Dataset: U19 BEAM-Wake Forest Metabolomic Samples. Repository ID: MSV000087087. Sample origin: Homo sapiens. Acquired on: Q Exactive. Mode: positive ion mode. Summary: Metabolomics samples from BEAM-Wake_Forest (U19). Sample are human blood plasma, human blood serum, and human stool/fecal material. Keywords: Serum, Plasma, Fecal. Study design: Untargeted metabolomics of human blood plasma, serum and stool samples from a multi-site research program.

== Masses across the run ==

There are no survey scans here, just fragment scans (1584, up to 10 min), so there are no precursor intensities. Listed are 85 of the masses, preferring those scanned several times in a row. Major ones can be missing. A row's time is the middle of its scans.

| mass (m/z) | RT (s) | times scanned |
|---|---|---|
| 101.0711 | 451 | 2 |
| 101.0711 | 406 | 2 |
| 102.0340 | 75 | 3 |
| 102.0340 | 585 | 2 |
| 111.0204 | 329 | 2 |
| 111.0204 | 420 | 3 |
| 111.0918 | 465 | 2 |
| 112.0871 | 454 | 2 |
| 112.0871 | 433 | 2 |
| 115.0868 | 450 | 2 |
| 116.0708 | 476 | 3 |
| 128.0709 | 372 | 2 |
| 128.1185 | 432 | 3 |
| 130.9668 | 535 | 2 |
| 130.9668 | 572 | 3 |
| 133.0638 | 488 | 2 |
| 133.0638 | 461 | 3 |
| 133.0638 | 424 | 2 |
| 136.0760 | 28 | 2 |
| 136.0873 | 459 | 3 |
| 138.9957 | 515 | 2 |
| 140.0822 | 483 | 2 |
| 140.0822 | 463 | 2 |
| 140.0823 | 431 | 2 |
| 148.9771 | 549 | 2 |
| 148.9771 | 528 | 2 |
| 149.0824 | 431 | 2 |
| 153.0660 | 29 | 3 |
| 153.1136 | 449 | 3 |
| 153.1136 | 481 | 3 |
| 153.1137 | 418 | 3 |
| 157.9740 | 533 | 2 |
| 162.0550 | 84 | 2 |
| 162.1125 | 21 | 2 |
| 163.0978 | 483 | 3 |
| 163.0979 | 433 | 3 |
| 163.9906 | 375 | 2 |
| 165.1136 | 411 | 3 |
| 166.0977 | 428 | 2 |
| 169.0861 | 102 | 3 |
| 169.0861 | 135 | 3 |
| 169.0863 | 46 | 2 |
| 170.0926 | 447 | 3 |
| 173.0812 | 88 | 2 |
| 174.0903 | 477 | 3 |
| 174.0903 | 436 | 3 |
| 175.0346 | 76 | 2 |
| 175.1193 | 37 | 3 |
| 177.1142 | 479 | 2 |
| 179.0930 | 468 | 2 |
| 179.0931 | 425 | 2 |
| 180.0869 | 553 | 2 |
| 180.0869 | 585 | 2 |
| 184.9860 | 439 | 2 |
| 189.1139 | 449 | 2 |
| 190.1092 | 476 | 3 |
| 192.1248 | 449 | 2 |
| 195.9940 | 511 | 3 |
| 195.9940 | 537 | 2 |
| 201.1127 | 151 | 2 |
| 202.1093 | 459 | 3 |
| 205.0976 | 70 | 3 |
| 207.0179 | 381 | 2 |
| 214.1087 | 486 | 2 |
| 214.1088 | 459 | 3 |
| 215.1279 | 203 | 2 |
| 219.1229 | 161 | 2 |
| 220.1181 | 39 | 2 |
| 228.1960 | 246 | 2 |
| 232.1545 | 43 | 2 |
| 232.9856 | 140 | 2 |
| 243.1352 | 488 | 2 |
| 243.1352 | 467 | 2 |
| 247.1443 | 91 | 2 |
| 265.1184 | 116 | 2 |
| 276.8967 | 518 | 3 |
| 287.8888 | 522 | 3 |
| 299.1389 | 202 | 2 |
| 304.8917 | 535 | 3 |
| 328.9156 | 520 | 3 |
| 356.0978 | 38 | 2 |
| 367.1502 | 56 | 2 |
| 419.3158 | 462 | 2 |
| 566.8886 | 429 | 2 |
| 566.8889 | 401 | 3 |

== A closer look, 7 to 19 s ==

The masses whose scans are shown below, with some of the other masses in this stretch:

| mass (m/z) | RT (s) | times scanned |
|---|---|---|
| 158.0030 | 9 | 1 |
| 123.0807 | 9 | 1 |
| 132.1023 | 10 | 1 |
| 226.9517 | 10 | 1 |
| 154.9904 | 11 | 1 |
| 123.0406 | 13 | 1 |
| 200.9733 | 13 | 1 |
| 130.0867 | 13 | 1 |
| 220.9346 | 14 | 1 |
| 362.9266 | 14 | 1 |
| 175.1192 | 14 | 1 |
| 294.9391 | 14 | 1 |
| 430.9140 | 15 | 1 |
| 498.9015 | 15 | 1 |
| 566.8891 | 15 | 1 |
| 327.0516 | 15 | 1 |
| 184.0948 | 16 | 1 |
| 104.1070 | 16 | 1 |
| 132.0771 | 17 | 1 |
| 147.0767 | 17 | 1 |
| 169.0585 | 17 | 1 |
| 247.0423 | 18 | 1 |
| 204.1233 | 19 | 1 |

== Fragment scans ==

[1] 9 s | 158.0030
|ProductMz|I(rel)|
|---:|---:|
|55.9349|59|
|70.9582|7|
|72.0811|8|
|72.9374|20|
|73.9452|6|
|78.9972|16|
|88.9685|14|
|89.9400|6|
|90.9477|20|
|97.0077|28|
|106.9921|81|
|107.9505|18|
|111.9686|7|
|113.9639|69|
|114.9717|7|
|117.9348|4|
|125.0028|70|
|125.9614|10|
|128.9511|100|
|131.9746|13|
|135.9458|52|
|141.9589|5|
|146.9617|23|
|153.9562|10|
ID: Likely inorganic or metal-containing ion. A better scan would help confirm this. Estimated probability 0.78.

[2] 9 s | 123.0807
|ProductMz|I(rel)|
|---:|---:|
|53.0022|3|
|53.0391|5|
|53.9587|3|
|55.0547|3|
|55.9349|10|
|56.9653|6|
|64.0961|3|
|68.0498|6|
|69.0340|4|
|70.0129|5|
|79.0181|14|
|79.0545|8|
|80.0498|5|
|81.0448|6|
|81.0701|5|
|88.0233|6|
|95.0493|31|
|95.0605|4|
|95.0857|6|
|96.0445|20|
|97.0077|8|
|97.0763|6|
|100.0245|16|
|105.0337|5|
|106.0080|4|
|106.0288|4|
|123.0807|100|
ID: Likely formula C8H10O ([M+H]+, ion C8H11O+).

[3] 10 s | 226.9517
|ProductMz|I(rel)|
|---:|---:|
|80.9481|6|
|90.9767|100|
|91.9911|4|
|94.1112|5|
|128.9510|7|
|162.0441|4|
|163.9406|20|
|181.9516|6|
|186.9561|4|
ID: Likely salt cluster ion. Estimated probability 0.80.

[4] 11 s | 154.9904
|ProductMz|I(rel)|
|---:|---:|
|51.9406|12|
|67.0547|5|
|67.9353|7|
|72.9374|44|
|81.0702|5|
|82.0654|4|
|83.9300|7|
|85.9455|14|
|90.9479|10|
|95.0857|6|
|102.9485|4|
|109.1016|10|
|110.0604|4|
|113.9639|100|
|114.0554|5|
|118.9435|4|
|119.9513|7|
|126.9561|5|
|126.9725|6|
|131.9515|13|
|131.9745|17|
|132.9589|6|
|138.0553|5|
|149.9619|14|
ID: Likely inorganic or metal-containing ion. Estimated probability 0.80.

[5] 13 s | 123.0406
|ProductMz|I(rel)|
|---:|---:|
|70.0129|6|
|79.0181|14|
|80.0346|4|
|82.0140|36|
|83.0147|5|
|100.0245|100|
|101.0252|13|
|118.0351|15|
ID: Reads as magnesium adduct ion (MgC4H7N2O+). Estimated probability 0.60.

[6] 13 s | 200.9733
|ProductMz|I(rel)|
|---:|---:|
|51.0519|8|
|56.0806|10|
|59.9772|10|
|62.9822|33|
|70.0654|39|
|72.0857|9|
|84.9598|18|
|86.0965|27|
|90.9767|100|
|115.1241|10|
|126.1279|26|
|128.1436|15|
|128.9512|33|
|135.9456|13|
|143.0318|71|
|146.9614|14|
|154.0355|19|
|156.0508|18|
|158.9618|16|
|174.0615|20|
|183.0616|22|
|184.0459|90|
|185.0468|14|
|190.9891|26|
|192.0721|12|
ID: Reads as iron adduct ion (FeC5H7NO4+). A better scan would help confirm this. Estimated probability 0.91.

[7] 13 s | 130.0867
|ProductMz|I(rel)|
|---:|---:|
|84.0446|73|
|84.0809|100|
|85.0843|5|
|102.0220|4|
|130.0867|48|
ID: Tentatively Pipecolic acid, O=C(O)C1CCCCN1 (C6H11NO2, [M+H]+). Estimated probability 0.69.
Fragment ions:
  130.0867 precursor
  84.0809 C5H10N+ (loss of CH2O2)
  84.0446 C4H6NO+ (loss of C2H6O)
Chance of each structure for C6H11NO2 [M+H]+:
  0.69 Pipecolic acid, O=C(O)C1CCCCN1
  0.31 not listed

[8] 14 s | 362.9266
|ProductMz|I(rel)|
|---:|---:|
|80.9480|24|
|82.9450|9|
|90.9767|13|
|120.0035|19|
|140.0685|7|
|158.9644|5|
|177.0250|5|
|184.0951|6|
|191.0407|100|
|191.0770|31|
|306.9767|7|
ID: Likely salt cluster ion. A better scan would help confirm this. Estimated probability 0.78.

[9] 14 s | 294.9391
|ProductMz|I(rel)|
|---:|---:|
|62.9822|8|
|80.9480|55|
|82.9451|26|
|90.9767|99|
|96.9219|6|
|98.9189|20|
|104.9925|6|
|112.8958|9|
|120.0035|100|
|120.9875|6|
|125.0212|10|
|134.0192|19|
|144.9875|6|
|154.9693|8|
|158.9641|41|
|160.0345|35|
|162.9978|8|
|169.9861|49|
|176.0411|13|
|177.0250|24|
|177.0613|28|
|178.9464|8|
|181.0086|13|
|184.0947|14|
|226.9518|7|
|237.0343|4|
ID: Likely salt cluster ion. Estimated probability 0.97.

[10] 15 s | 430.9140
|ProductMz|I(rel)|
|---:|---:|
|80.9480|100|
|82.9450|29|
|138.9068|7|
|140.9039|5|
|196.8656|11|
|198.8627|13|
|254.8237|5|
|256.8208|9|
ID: Likely salt cluster ion. Estimated probability 0.80.

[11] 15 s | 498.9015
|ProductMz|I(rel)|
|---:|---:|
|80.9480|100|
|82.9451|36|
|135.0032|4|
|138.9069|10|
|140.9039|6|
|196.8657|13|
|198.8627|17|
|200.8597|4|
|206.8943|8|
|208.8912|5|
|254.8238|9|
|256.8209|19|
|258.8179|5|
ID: Likely salt cluster ion. Estimated probability 0.80.

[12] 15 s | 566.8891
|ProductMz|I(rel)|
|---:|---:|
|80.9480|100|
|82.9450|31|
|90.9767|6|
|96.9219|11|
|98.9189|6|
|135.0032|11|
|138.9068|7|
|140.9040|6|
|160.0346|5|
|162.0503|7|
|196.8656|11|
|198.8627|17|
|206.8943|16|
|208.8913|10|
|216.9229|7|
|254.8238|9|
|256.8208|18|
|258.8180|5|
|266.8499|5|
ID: Likely salt cluster ion. Estimated probability 0.80.

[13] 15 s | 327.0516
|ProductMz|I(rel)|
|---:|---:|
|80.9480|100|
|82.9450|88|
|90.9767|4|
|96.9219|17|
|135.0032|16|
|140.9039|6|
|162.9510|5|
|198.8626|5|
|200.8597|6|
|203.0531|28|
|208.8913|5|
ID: Likely inorganic or metal-containing ion. Estimated probability 0.80.

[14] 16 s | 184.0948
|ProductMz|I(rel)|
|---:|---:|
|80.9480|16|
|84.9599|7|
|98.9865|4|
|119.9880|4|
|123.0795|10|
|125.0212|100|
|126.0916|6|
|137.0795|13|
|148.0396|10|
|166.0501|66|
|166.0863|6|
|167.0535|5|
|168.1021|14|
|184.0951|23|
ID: Composition C7H15NNaO3+; not identified further. A better scan would help confirm this.

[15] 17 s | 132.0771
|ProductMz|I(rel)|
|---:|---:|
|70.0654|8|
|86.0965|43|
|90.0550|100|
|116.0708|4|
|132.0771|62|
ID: Likely Creatine, CN(CC(=O)O)C(=N)N (C4H9N3O2, [M+H]+). Estimated probability 0.89.
Fragment ions:
  132.0771 precursor
  90.0550 C3H8NO2+ (loss of CH2N2)
Chance of each structure for C4H9N3O2 [M+H]+:
  0.89 Creatine, CN(CC(=O)O)C(=N)N
  0.11 not listed

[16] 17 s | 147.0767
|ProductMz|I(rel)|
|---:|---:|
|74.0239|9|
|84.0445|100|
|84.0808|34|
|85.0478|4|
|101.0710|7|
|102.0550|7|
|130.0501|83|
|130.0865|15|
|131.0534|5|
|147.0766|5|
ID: C5H10N2O3, seen as [M+H]+. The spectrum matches Glutamine, NC(=O)CCC(N)C(=O)O (MSI level 2).
Fragment ions:
  147.0766 precursor
  130.0501 C5H8NO3+ (loss of NH3)
  102.0550 C4H8NO2+ (loss of CH3NO)
  101.0710 C4H9N2O+ (loss of CH2O2)
  84.0445 C4H6NO+ (loss of CH5NO2)

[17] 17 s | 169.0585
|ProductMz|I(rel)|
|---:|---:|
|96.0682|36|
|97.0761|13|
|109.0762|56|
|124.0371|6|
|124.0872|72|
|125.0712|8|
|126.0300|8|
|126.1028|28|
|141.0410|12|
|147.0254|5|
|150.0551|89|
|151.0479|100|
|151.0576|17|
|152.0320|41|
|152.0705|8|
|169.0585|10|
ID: Appears at about the same time as scan 16, and the two masses fit one molecule, C5H10N2O3, as [M+H]+ there and [M+Na]+ here. Likely Glutamine, NC(=O)CCC(N)C(=O)O (C5H10N2O3, [M+Na]+).

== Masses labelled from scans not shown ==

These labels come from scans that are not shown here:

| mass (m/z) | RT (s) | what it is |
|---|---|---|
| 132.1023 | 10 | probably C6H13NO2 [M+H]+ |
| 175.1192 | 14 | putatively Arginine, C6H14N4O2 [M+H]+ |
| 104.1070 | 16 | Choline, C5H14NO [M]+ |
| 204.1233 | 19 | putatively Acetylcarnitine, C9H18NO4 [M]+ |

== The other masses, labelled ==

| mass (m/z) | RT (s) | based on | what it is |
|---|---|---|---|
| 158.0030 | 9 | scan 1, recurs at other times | probably an inorganic or metal-containing ion (perhaps background, or a peak's tail) |
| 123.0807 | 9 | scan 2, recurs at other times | probably C8H10O [M+H]+ (perhaps background, or a peak's tail) |
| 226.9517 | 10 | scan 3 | probably a salt cluster ion |
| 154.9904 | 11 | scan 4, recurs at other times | probably an inorganic or metal-containing ion (perhaps background, or a peak's tail) |
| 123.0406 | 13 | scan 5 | probably a magnesium adduct ion |
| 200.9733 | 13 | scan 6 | probably an iron adduct ion |
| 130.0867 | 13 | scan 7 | tentatively Pipecolic acid, C6H11NO2 [M+H]+ |
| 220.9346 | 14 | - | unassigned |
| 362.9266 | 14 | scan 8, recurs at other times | probably a salt cluster ion (perhaps background, or a peak's tail) |
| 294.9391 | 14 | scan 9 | probably a salt cluster ion |
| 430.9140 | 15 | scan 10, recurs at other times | probably a salt cluster ion (perhaps background, or a peak's tail) |
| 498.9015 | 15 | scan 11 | probably a salt cluster ion |
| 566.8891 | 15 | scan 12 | probably a salt cluster ion |
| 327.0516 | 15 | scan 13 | probably an inorganic or metal-containing ion |
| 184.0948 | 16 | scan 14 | probably C7H15NNaO3+ |
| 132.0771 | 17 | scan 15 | likely Creatine, C4H9N3O2 [M+H]+ |
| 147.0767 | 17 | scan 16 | putatively Glutamine, C5H10N2O3 [M+H]+ |
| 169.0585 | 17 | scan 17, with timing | probably [M+Na]+ of the molecule that gives 147.0767 (putatively Glutamine) |
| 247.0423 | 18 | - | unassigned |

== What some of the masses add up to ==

- At 17 s, 2 masses probably come from one molecule, putatively Glutamine (C5H10N2O3): 147.0767 [M+H]+ and 169.0585 [M+Na]+.